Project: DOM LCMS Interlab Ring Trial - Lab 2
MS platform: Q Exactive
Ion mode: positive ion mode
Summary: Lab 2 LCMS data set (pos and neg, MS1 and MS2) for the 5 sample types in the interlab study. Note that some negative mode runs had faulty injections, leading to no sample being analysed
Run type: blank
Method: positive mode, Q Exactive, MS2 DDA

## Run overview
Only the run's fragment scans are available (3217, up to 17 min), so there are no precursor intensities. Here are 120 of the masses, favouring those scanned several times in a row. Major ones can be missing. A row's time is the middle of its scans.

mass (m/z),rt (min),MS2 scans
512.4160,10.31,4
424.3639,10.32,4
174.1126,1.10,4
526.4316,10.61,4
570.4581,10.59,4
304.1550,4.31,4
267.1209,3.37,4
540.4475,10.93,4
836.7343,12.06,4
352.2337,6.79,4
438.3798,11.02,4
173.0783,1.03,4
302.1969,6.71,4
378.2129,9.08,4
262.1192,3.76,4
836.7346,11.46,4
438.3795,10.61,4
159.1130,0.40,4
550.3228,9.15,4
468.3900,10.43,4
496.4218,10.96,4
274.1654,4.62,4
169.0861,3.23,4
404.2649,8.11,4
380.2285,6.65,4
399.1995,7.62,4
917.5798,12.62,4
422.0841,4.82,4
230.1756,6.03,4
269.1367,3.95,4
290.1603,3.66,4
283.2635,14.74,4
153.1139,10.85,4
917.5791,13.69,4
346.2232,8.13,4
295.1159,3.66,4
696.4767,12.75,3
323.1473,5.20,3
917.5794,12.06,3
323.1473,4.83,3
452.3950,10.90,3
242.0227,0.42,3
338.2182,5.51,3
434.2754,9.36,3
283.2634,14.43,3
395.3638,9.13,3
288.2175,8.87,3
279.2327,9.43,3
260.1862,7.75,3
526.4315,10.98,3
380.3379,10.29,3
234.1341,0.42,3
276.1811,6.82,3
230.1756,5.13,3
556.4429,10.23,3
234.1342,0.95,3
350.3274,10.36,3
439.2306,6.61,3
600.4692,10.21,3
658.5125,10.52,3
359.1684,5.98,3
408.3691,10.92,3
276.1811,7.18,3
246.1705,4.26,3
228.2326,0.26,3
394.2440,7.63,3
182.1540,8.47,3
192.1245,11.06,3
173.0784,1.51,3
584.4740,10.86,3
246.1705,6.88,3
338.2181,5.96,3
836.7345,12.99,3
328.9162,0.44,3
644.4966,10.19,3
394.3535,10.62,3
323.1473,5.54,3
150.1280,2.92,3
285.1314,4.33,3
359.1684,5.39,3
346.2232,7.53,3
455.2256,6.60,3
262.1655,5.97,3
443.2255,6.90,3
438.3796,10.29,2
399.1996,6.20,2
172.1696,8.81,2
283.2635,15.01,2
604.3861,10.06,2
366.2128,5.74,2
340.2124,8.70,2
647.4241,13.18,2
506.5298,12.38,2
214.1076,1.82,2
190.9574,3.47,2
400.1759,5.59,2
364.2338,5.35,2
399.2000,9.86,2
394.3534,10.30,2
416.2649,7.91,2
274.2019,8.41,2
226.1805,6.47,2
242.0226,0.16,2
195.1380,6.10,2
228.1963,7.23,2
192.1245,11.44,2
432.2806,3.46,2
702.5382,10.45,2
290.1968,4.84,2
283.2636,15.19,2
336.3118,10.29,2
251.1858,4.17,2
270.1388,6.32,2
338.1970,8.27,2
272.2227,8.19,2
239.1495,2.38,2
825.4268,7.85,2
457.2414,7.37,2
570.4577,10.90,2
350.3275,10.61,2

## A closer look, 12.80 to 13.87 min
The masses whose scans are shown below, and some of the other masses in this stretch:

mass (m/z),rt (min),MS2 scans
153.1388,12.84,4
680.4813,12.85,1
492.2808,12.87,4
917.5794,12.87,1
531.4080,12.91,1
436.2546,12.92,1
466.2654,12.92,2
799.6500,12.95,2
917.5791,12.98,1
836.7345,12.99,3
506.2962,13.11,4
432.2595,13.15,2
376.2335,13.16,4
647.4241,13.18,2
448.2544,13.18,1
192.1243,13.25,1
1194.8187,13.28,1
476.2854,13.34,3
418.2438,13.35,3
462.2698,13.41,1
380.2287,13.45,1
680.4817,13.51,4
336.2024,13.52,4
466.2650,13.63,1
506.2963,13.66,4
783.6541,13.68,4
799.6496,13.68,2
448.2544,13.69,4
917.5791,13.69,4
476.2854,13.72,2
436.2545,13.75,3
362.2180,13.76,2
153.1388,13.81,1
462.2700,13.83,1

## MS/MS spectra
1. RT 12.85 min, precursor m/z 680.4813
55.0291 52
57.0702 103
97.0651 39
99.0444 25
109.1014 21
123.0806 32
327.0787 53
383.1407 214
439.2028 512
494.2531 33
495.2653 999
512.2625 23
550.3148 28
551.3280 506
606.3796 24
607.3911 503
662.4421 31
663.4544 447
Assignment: Likely Tris(2,4-di-tert-butylphenyl)phosphate, CC(C)(C)c1ccc(OP(=O)(Oc2ccc(C(C)(C)C)cc2C(C)(C)C)Oc2ccc(C(C)(C)C)cc2C(C)(C)C)c(C(C)(C)C)c1 (C42H63O4P, [M+NH4]+). Confidence 0.83.
Chance of each structure for C42H63O4P [M+NH4]+:
  Tris(2,4-di-tert-butylphenyl)phosphate, CC(C)(C)c1ccc(OP(=O)(Oc2ccc(C(C)(C)C)cc2C(C)(C)C)Oc2ccc(C(C)(C)C)cc2C(C)(C)C)c(C(C)(C)C)c1, p=83%
  none of these, p=17%
Peak assignments:
  57.0702: C4H9+
  327.0787: C18H16O4P+
  383.1407: C22H24O4P+
  439.2028: C26H32O4P+
  495.2653: C30H40O4P+
  551.3280: C34H48O4P+
  607.3911: C38H56O4P+ (C4H11N lost)
  663.4544: C42H64O4P+ (NH3 lost)

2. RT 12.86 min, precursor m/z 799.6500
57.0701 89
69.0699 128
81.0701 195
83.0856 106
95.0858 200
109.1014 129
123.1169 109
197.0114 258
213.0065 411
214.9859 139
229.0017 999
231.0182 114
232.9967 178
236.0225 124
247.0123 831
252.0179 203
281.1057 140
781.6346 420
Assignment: Small ions: 123.1169 C9H15+, 109.1014 C8H13+, 95.0858 C7H11+, 83.0856 C6H11+, 81.0701 C6H9+, 69.0699 C5H9+, 57.0701 C4H9+. Formula: undetermined. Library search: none.

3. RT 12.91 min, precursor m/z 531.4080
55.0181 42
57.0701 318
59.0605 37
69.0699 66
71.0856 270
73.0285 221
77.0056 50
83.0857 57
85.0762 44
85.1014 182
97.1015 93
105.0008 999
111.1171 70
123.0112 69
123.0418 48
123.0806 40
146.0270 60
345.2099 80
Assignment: Likely CCCCCCCCCCCCOC(=O)CCSCCC(=O)OCCCCCCC(O)CCCCC or a close isomer (C30H58O5S, [M+H]+). Confidence 0.86.
Peak assignments:
  55.0181: C3H3O+
  57.0701: C4H9+
  69.0699: C5H9+
  71.0856: C5H11+
  73.0285: C3H5O2+
  77.0056: C2H5OS+
  83.0857: C6H11+
  85.1014: C6H13+
  97.1015: C7H13+
  105.0008: C3H5O2S+
  111.1171: C8H15+
  123.0112: C3H7O3S+
  345.2099: C18H33O4S+

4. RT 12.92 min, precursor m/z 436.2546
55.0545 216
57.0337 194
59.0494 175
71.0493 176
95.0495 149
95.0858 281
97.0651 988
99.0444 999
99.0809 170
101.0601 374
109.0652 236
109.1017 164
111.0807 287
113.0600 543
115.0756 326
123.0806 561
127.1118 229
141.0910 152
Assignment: Likely formula C20H34O9 ([M+NH4]+, ion C20H38NO9+). Confidence 0.85.
Peak assignments:
  55.0545: C4H7+
  57.0337: C3H5O+
  59.0494: C3H7O+
  71.0493: C4H7O+
  95.0495: C6H7O+
  95.0858: C7H11+
  97.0651: C6H9O+
  99.0444: C5H7O2+
  99.0809: C6H11O+
  101.0601: C5H9O2+
  109.0652: C7H9O+
  109.1017: C8H13+
  111.0807: C7H11O+
  113.0600: C6H9O2+
  115.0756: C6H11O2+
  127.1118: C8H15O+
  141.0910: C8H13O2+

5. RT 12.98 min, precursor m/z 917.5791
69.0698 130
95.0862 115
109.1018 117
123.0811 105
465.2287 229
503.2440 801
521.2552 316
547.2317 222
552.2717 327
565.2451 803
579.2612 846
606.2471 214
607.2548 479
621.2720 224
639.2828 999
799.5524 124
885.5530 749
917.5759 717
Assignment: Tentative composition C56H77N4O7+. Confidence 0.54.
Chance of each structure for C56H76N4O7 [M+H]+:
  C=Cc1c(C)c2cc3nc(c4c5nc(cc6[nH]c(cc1[nH]2)c(C)c6CC)C(C)=C5C(=O)OC4(OC)C(=O)OC)C(CCC(=O)OCC=C(C)CCCC(C)CCCC(C)CCCC(C)C)C3C, p=19%
  C=Cc1c2[nH]c(c1C)C=C1N=C(C(=C(O)C(=O)OC)C3=NC(=CC4=NC(=C2)C(C)=C4CC)C(C)=C3C(=O)OC)C(CCC(=O)OCC=C(C)CCCC(C)CCCC(C)CCCC(C)C)C1C, p=4%
  none of these, p=77%
Peak assignments:
  69.0698: C5H9+
  95.0862: C7H11+
  109.1018: C8H13+
  547.2317: C30H33N3O7+•
  552.2717: C30H38N3O7+
  565.2451: C33H33N4O5+
  579.2612: C34H35N4O5+
  606.2471: C37H36NO7+
  607.2548: C35H35N4O6+
  621.2720: C36H37N4O6+
  639.2828: C36H39N4O7+
  885.5530: C55H73N4O6+ (CH4O lost)
  917.5759: C56H77N4O7+ precursor

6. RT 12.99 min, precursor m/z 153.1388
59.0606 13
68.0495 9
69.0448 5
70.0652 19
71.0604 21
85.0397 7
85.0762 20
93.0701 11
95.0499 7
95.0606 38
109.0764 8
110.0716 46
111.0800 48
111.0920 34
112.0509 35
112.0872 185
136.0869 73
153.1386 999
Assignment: Tentative composition C9H17N2+.

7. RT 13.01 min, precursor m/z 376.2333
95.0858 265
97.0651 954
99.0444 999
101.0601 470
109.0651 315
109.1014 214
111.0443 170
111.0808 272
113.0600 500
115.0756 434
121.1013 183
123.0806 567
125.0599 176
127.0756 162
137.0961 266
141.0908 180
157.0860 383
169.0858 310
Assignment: Tentative composition C18H34NO7+. Confidence 0.83.
Peak assignments:
  95.0858: C7H11+
  97.0651: C6H9O+
  99.0444: C5H7O2+
  101.0601: C5H9O2+
  109.0651: C7H9O+
  109.1014: C8H13+
  111.0443: C6H7O2+
  111.0808: C7H11O+
  113.0600: C6H9O2+
  115.0756: C6H11O2+
  125.0599: C7H9O2+
  127.0756: C7H11O2+
  141.0908: C8H13O2+
  157.0860: C8H13O3+
  169.0858: C9H13O3+

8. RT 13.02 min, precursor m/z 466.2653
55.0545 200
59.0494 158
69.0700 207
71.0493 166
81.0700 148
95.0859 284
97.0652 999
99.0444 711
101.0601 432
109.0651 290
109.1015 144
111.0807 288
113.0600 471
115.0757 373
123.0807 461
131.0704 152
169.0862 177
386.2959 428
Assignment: Likely formula C21H36O10 ([M+NH4]+, ion C21H40NO10+). Confidence 0.90.
Peak assignments:
  55.0545: C4H7+
  59.0494: C3H7O+
  69.0700: C5H9+
  71.0493: C4H7O+
  81.0700: C6H9+
  95.0859: C7H11+
  97.0652: C6H9O+
  99.0444: C5H7O2+
  101.0601: C5H9O2+
  109.0651: C7H9O+
  109.1015: C8H13+
  111.0807: C7H11O+
  113.0600: C6H9O2+
  115.0757: C6H11O2+
  131.0704: C6H11O3+
  169.0862: C9H13O3+

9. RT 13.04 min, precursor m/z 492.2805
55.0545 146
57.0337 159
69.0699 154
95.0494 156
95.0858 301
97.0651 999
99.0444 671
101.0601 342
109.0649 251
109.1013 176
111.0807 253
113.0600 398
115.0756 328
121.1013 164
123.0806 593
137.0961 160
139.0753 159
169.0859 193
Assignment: Ranked ion formulas (unconfirmed): C23H42NO10+, score 0.83; C27H42NO5S+, score 0.15. If right, neutral C23H38O10, [M+NH4]+. If C23H42NO10+: fragments: 169.0859 C9H13O3+, 139.0753 C8H11O2+, 115.0756 C6H11O2+, 113.0600 C6H9O2+, 111.0807 C7H11O+, 109.1013 C8H13+, 109.0649 C7H9O+, 101.0601 C5H9O2+, 99.0444 C5H7O2+, 97.0651 C6H9O+, 95.0858 C7H11+, 95.0494 C6H7O+, 69.0699 C5H9+, 57.0337 C3H5O+, 55.0545 C4H7+. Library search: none. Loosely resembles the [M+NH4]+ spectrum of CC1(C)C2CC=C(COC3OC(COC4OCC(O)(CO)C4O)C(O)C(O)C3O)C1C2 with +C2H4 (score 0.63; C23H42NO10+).

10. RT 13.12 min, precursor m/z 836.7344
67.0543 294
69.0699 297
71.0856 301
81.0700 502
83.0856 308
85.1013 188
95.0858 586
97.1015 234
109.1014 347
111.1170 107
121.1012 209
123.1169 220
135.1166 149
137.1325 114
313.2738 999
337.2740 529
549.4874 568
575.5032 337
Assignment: Likely formula C51H94O7 ([M+NH4]+, ion C51H98NO7+). Confidence 0.97.
Peak assignments:
  67.0543: C5H7+
  69.0699: C5H9+
  71.0856: C5H11+
  81.0700: C6H9+
  83.0856: C6H11+
  85.1013: C6H13+
  95.0858: C7H11+
  97.1015: C7H13+
  109.1014: C8H13+
  111.1170: C8H15+
  123.1169: C9H15+
  135.1166: C10H15+
  137.1325: C10H17+
  313.2738: C19H37O3+
  337.2740: C21H37O3+
  549.4874: C35H65O4+
  575.5032: C37H67O4+

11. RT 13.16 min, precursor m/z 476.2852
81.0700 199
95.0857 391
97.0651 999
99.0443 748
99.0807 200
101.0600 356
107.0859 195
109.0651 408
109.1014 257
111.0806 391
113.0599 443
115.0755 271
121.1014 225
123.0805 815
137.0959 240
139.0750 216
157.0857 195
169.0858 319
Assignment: Tentative composition C23H42NO9+. Confidence 0.55.
Peak assignments:
  81.0700: C6H9+
  95.0857: C7H11+
  97.0651: C6H9O+
  99.0443: C5H7O2+
  99.0807: C6H11O+
  101.0600: C5H9O2+
  107.0859: C8H11+
  109.0651: C7H9O+
  109.1014: C8H13+
  111.0806: C7H11O+
  113.0599: C6H9O2+
  115.0755: C6H11O2+
  139.0750: C8H11O2+
  157.0857: C8H13O3+
  169.0858: C9H13O3+

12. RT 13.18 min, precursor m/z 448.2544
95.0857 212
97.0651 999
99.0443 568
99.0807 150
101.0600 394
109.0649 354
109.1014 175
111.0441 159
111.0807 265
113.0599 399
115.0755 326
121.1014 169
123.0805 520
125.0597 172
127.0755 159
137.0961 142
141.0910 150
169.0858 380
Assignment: Tentative composition C21H38NO9+. Another ion of the same compound would help confirm this. Confidence 0.74.
Peak assignments:
  95.0857: C7H11+
  97.0651: C6H9O+
  99.0443: C5H7O2+
  99.0807: C6H11O+
  101.0600: C5H9O2+
  109.0649: C7H9O+
  109.1014: C8H13+
  111.0441: C6H7O2+
  111.0807: C7H11O+
  113.0599: C6H9O2+
  115.0755: C6H11O2+
  125.0597: C7H9O2+
  127.0755: C7H11O2+
  141.0910: C8H13O2+
  169.0858: C9H13O3+

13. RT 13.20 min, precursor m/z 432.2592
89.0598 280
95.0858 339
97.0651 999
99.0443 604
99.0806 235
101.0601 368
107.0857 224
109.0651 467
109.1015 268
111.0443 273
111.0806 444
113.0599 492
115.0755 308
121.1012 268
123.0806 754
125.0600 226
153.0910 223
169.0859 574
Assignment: Likely formula C21H34O8 ([M+NH4]+, ion C21H38NO8+). Confidence 0.79.
Peak assignments:
  89.0598: C4H9O2+
  95.0858: C7H11+
  97.0651: C6H9O+
  99.0443: C5H7O2+
  99.0806: C6H11O+
  101.0601: C5H9O2+
  107.0857: C8H11+
  109.0651: C7H9O+
  109.1015: C8H13+
  111.0443: C6H7O2+
  111.0806: C7H11O+
  113.0599: C6H9O2+
  115.0755: C6H11O2+
  125.0600: C7H9O2+
  153.0910: C9H13O2+
  169.0859: C9H13O3+

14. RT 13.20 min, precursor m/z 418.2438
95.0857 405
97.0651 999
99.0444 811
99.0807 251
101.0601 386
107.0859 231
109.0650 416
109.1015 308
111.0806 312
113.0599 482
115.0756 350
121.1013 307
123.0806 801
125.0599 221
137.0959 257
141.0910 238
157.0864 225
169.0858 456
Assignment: Tentative composition C20H36NO8+. Confidence 0.80.
Peak assignments:
  95.0857: C7H11+
  97.0651: C6H9O+
  99.0444: C5H7O2+
  99.0807: C6H11O+
  101.0601: C5H9O2+
  107.0859: C8H11+
  109.0650: C7H9O+
  109.1015: C8H13+
  111.0806: C7H11O+
  113.0599: C6H9O2+
  115.0756: C6H11O2+
  125.0599: C7H9O2+
  141.0910: C8H13O2+
  157.0864: C8H13O3+
  169.0858: C9H13O3+

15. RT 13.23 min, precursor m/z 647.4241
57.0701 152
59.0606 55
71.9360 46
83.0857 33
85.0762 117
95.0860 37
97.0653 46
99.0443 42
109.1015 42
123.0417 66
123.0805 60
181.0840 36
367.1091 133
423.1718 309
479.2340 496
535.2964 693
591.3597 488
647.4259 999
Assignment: Mass differences fit C4H8 to 591.3597. Small ions: 109.1015 C8H13+, 99.0443 C5H7O2+, 97.0653 C6H9O+, 95.0860 C7H11+, 85.0762 C4H9N2+, 59.0606 C2H7N2+, 57.0701 C4H9+. Formula: undetermined. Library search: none.

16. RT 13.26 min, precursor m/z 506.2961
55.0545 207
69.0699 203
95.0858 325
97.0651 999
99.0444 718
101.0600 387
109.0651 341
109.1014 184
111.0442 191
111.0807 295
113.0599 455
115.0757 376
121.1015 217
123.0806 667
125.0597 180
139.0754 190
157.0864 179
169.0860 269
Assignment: Ranked ion formulas (unconfirmed): C24H44NO10+, score 0.79. If right, neutral C24H40O10, [M+NH4]+. If C24H44NO10+: assigned ions: 169.0860 C9H13O3+, 157.0864 C8H13O3+, 139.0754 C8H11O2+, 125.0597 C7H9O2+, 115.0757 C6H11O2+, 113.0599 C6H9O2+, 111.0807 C7H11O+, 111.0442 C6H7O2+, 109.1014 C8H13+, 109.0651 C7H9O+, 101.0600 C5H9O2+, 99.0444 C5H7O2+, 97.0651 C6H9O+, 95.0858 C7H11+, 69.0699 C5H9+, 55.0545 C4H7+. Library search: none.

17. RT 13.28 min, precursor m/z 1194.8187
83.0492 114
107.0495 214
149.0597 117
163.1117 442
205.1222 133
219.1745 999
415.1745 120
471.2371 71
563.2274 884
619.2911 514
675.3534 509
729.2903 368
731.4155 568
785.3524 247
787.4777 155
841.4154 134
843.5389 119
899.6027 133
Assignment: Likely Antioxidant 1010, CC(C)(C)c1cc(CCC(=O)OCC(COC(=O)CCc2cc(C(C)(C)C)c(O)c(C(C)(C)C)c2)(COC(=O)CCc2cc(C(C)(C)C)c(O)c(C(C)(C)C)c2)COC(=O)CCc2cc(C(C)(C)C)c(O)c(C(C)(C)C)c2)cc(C(C)(C)C)c1O (C73H108O12, [M+NH4]+). Confidence 0.85.
Chance of each structure for C73H108O12 [M+NH4]+:
  Antioxidant 1010, CC(C)(C)c1cc(CCC(=O)OCC(COC(=O)CCc2cc(C(C)(C)C)c(O)c(C(C)(C)C)c2)(COC(=O)CCc2cc(C(C)(C)C)c(O)c(C(C)(C)C)c2)COC(=O)CCc2cc(C(C)(C)C)c(O)c(C(C)(C)C)c2)cc(C(C)(C)C)c1O, p=85%
  none of these, p=15%
Peak assignments:
  83.0492: C5H7O+
  107.0495: C7H7O+ hydroxybenzyl
  149.0597: C9H9O2+
  163.1117: C11H15O+
  205.1222: C13H17O2+
  219.1745: C15H23O+
  415.1745: C23H27O7+
  471.2371: C27H35O7+
  675.3534: C40H51O9+
  729.2903: C41H45O12+
  731.4155: C44H59O9+
  785.3524: C45H53O12+
  787.4777: C48H67O9+
  841.4154: C49H61O12+
  843.5389: C52H75O9+
  899.6027: C56H83O9+

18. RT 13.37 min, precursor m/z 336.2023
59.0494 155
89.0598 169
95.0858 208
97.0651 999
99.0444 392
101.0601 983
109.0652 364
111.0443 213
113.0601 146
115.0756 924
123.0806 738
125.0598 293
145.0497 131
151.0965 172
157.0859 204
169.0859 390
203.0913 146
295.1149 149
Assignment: Likely formula C15H26O7 ([M+NH4]+, ion C15H30NO7+). Confidence 0.89.
Peak assignments:
  59.0494: C3H7O+
  89.0598: C4H9O2+
  95.0858: C7H11+
  97.0651: C6H9O+
  99.0444: C5H7O2+
  101.0601: C5H9O2+
  109.0652: C7H9O+
  111.0443: C6H7O2+
  113.0601: C6H9O2+
  115.0756: C6H11O2+
  125.0598: C7H9O2+
  145.0497: C6H9O4+
  151.0965: C6H15O4+
  157.0859: C8H13O3+
  169.0859: C9H13O3+
  203.0913: C9H15O5+

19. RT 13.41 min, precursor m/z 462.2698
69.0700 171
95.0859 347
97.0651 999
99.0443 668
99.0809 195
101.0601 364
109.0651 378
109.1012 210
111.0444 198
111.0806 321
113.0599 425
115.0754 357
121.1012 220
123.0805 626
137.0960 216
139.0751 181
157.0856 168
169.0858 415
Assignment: Ranked ion formulas (unconfirmed): C22H40NO9+, score 0.75; C26H40NO4S+, score 0.11. If right, neutral C22H36O9, [M+NH4]+. If C22H40NO9+: assigned product ions: 169.0858 C9H13O3+, 157.0856 C8H13O3+, 139.0751 C8H11O2+, 115.0754 C6H11O2+, 113.0599 C6H9O2+, 111.0806 C7H11O+, 111.0444 C6H7O2+, 109.1012 C8H13+, 109.0651 C7H9O+, 101.0601 C5H9O2+, 99.0809 C6H11O+, 99.0443 C5H7O2+, 97.0651 C6H9O+, 95.0859 C7H11+, 69.0700 C5H9+. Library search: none. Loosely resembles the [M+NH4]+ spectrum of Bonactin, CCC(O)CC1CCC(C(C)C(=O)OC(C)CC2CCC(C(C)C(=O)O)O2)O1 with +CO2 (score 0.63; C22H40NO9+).

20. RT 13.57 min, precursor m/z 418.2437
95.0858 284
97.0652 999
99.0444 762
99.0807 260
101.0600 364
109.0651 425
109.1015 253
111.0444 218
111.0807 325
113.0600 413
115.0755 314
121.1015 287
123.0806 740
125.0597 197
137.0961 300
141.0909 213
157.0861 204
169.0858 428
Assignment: Tentative composition C20H36NO8+. Confidence 0.80.
Peak assignments:
  95.0858: C7H11+
  97.0652: C6H9O+
  99.0444: C5H7O2+
  99.0807: C6H11O+
  101.0600: C5H9O2+
  109.0651: C7H9O+
  109.1015: C8H13+
  111.0444: C6H7O2+
  111.0807: C7H11O+
  113.0600: C6H9O2+
  115.0755: C6H11O2+
  125.0597: C7H9O2+
  141.0909: C8H13O2+
  157.0861: C8H13O3+
  169.0858: C9H13O3+

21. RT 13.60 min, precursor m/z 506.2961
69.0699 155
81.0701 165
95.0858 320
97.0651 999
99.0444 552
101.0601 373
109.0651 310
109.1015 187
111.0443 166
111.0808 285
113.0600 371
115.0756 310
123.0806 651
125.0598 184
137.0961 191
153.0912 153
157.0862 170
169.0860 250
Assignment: Ranked ion formulas (unconfirmed): C24H44NO10+, score 0.77. If right, neutral C24H40O10, [M+NH4]+. If C24H44NO10+: assigned ions: 169.0860 C9H13O3+, 157.0862 C8H13O3+, 153.0912 C9H13O2+, 125.0598 C7H9O2+, 115.0756 C6H11O2+, 113.0600 C6H9O2+, 111.0808 C7H11O+, 111.0443 C6H7O2+, 109.1015 C8H13+, 109.0651 C7H9O+, 101.0601 C5H9O2+, 99.0444 C5H7O2+, 97.0651 C6H9O+, 95.0858 C7H11+, 81.0701 C6H9+, 69.0699 C5H9+. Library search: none.

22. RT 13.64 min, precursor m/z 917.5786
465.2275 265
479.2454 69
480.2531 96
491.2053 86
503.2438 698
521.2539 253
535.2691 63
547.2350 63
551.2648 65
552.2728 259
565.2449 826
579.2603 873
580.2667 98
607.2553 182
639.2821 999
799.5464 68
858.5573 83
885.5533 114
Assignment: Tentative composition C56H77N4O7+. Confidence 0.54.
Chance of each structure for C56H76N4O7 [M+H]+:
  C=Cc1c(C)c2cc3nc(c4c5nc(cc6[nH]c(cc1[nH]2)c(C)c6CC)C(C)=C5C(=O)OC4(OC)C(=O)OC)C(CCC(=O)OCC=C(C)CCCC(C)CCCC(C)CCCC(C)C)C3C, p=14%
  C=Cc1c2[nH]c(c1C)C=C1N=C(C(=C(O)C(=O)OC)C3=NC(=CC4=NC(=C2)C(C)=C4CC)C(C)=C3C(=O)OC)C(CCC(=O)OCC=C(C)CCCC(C)CCCC(C)CCCC(C)C)C1C, p=4%
  none of these, p=82%
Peak assignments:
  480.2531: C32H34NO3+
  547.2350: C33H31N4O4+
  551.2648: C33H35N4O4+
  565.2449: C33H33N4O5+
  579.2603: C34H35N4O5+
  607.2553: C35H35N4O6+
  639.2821: C36H39N4O7+
  885.5533: C55H73N4O6+ (CH4O lost)

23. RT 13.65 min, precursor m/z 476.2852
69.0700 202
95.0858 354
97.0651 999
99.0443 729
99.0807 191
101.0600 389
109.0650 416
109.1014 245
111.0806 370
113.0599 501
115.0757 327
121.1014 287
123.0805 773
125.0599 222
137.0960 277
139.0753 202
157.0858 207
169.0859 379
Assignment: Tentative composition C23H42NO9+. Confidence 0.55.
Peak assignments:
  69.0700: C5H9+
  95.0858: C7H11+
  97.0651: C6H9O+
  99.0443: C5H7O2+
  99.0807: C6H11O+
  101.0600: C5H9O2+
  109.0650: C7H9O+
  109.1014: C8H13+
  111.0806: C7H11O+
  113.0599: C6H9O2+
  115.0757: C6H11O2+
  125.0599: C7H9O2+
  139.0753: C8H11O2+
  157.0858: C8H13O3+
  169.0859: C9H13O3+

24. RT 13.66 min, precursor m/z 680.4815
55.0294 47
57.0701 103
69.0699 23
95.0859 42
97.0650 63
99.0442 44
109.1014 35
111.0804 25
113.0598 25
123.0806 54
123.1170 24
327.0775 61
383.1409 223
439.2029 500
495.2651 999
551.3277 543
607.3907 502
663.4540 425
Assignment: Likely Tris(2,4-di-tert-butylphenyl)phosphate, CC(C)(C)c1ccc(OP(=O)(Oc2ccc(C(C)(C)C)cc2C(C)(C)C)Oc2ccc(C(C)(C)C)cc2C(C)(C)C)c(C(C)(C)C)c1 (C42H63O4P, [M+NH4]+). Confidence 0.82.
Chance of each structure for C42H63O4P [M+NH4]+:
  Tris(2,4-di-tert-butylphenyl)phosphate, CC(C)(C)c1ccc(OP(=O)(Oc2ccc(C(C)(C)C)cc2C(C)(C)C)Oc2ccc(C(C)(C)C)cc2C(C)(C)C)c(C(C)(C)C)c1, p=82%
  none of these, p=18%
Peak assignments:
  57.0701: C4H9+
  95.0859: C7H11+
  97.0650: C6H9O+
  327.0775: C18H16O4P+
  383.1409: C22H24O4P+
  439.2029: C26H32O4P+
  495.2651: C30H40O4P+
  551.3277: C34H48O4P+
  607.3907: C38H56O4P+ (C4H11N lost)
  663.4540: C42H64O4P+ (NH3 lost)

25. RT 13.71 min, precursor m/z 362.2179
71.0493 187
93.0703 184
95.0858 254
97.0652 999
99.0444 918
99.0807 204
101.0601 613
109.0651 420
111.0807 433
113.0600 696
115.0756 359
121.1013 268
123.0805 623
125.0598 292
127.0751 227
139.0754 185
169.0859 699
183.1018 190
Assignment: Likely formula C17H28O7 ([M+NH4]+, ion C17H32NO7+). Confidence 0.85.
Peak assignments:
  71.0493: C4H7O+
  93.0703: C7H9+
  95.0858: C7H11+
  97.0652: C6H9O+
  99.0444: C5H7O2+
  99.0807: C6H11O+
  101.0601: C5H9O2+
  109.0651: C7H9O+
  111.0807: C7H11O+
  113.0600: C6H9O2+
  115.0756: C6H11O2+
  125.0598: C7H9O2+
  127.0751: C7H11O2+
  139.0754: C8H11O2+
  169.0859: C9H13O3+
  183.1018: C10H15O3+

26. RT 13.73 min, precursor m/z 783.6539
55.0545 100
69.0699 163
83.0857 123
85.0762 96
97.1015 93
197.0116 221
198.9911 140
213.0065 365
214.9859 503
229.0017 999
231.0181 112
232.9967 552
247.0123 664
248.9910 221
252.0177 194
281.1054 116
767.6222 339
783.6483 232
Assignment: Small ions: 97.1015 C7H13+, 85.0762 C4H9N2+, 83.0857 C6H11+, 69.0699 C5H9+, 55.0545 C4H7+. Formula: undetermined. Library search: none.

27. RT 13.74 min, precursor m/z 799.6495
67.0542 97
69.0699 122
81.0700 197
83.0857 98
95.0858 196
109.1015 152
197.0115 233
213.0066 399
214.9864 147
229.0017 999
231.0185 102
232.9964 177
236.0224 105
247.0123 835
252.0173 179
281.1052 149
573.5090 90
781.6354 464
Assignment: Small ions: 109.1015 C8H13+, 95.0858 C7H11+, 83.0857 C6H11+, 81.0700 C6H9+, 69.0699 C5H9+, 67.0542 C5H7+. Formula: undetermined. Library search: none.

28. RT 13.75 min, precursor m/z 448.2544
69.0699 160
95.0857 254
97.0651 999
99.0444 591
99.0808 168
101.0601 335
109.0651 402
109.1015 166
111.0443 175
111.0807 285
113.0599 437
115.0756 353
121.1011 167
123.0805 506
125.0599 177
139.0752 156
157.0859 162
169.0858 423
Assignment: Tentative composition C21H38NO9+. Another ion of the same compound would help confirm this. Confidence 0.76.
Peak assignments:
  69.0699: C5H9+
  95.0857: C7H11+
  97.0651: C6H9O+
  99.0444: C5H7O2+
  99.0808: C6H11O+
  101.0601: C5H9O2+
  109.0651: C7H9O+
  109.1015: C8H13+
  111.0443: C6H7O2+
  111.0807: C7H11O+
  113.0599: C6H9O2+
  115.0756: C6H11O2+
  125.0599: C7H9O2+
  139.0752: C8H11O2+
  157.0859: C8H13O3+
  169.0858: C9H13O3+

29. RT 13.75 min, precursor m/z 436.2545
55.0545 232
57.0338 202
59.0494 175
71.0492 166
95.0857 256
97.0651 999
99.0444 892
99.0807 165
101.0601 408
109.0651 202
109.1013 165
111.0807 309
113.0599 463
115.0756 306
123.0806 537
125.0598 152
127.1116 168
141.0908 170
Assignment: Likely formula C20H34O9 ([M+NH4]+, ion C20H38NO9+). Confidence 0.85.
Peak assignments:
  55.0545: C4H7+
  57.0338: C3H5O+
  59.0494: C3H7O+
  71.0492: C4H7O+
  95.0857: C7H11+
  97.0651: C6H9O+
  99.0444: C5H7O2+
  99.0807: C6H11O+
  101.0601: C5H9O2+
  109.0651: C7H9O+
  109.1013: C8H13+
  111.0807: C7H11O+
  113.0599: C6H9O2+
  115.0756: C6H11O2+
  125.0598: C7H9O2+
  127.1116: C8H15O+
  141.0908: C8H13O2+

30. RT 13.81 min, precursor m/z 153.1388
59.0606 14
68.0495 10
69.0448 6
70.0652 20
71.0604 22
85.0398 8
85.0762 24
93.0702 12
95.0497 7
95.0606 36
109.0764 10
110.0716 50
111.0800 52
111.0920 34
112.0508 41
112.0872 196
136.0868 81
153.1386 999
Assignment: Tentative composition C9H17N2+.

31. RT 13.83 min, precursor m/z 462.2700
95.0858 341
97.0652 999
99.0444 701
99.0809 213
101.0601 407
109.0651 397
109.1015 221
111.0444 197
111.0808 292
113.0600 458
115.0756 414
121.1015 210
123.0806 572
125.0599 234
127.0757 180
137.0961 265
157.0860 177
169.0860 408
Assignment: Ranked ion formulas (unconfirmed): C22H40NO9+, score 0.80. If right, neutral C22H36O9, [M+NH4]+. If C22H40NO9+: fragments: 169.0860 C9H13O3+, 157.0860 C8H13O3+, 127.0757 C7H11O2+, 125.0599 C7H9O2+, 115.0756 C6H11O2+, 113.0600 C6H9O2+, 111.0808 C7H11O+, 111.0444 C6H7O2+, 109.1015 C8H13+, 109.0651 C7H9O+, 101.0601 C5H9O2+, 99.0809 C6H11O+, 99.0444 C5H7O2+, 97.0652 C6H9O+, 95.0858 C7H11+. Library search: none. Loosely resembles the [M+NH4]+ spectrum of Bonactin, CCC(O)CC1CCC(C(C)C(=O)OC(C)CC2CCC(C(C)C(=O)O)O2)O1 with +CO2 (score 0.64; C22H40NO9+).

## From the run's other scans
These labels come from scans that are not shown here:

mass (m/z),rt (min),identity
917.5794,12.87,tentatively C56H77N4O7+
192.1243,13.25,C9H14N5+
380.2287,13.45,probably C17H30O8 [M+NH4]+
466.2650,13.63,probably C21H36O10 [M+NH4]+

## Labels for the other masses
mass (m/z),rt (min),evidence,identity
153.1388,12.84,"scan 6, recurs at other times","tentatively C9H17N2+ (perhaps background, or a peak's tail)"
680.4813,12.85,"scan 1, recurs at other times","likely Tris(2,4-di-tert-butylphenyl)phosphate, C42H63O4P [M+NH4]+, usually a lab contaminant (perhaps background, or a peak's tail)"
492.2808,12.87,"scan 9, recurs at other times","unlabelled (perhaps background, or a peak's tail)"
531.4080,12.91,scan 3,"likely CCCCCCCCCCCCOC(=O)CCSCCC(=O)OCCCCCCC(O)CCCCC or an isomer, C30H58O5S [M+H]+, usually a lab contaminant"
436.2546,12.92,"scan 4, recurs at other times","probably C20H34O9 [M+NH4]+ (perhaps background, or a peak's tail)"
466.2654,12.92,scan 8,probably C21H36O10 [M+NH4]+
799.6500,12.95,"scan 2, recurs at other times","unlabelled (perhaps background, or a peak's tail)"
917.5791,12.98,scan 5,tentatively C56H77N4O7+
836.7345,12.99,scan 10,probably C51H94O7 [M+NH4]+
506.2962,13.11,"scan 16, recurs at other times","unlabelled (perhaps background, or a peak's tail)"
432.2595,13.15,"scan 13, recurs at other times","probably C21H34O8 [M+NH4]+ (perhaps background, or a peak's tail)"
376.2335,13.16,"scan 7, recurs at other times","tentatively C18H34NO7+ (perhaps background, or a peak's tail)"
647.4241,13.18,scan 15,unlabelled
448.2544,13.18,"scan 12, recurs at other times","tentatively C21H38NO9+ (perhaps background, or a peak's tail)"
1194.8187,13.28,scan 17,"likely Antioxidant 1010, C73H108O12 [M+NH4]+, usually a lab contaminant"
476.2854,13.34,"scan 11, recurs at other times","tentatively C23H42NO9+ (perhaps background, or a peak's tail)"
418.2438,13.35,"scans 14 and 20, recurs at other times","tentatively C20H36NO8+ (perhaps background, or a peak's tail)"
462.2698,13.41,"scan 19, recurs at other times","unlabelled (perhaps background, or a peak's tail)"
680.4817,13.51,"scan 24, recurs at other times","likely Tris(2,4-di-tert-butylphenyl)phosphate, C42H63O4P [M+NH4]+, usually a lab contaminant (perhaps background, or a peak's tail)"
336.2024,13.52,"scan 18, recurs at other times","probably C15H26O7 [M+NH4]+ (perhaps background, or a peak's tail)"
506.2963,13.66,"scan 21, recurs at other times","unlabelled (perhaps background, or a peak's tail)"
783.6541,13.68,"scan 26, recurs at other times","unlabelled (perhaps background, or a peak's tail)"
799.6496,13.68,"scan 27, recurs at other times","unlabelled (perhaps background, or a peak's tail)"
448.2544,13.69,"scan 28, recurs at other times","tentatively C21H38NO9+ (perhaps background, or a peak's tail)"
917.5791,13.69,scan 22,tentatively C56H77N4O7+
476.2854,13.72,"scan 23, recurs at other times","tentatively C23H42NO9+ (perhaps background, or a peak's tail)"
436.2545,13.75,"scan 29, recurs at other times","probably C20H34O9 [M+NH4]+ (perhaps background, or a peak's tail)"
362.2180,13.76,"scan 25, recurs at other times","probably C17H28O7 [M+NH4]+ (perhaps background, or a peak's tail)"
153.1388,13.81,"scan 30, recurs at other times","tentatively C9H17N2+ (perhaps background, or a peak's tail)"
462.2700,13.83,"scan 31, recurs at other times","unlabelled (perhaps background, or a peak's tail)"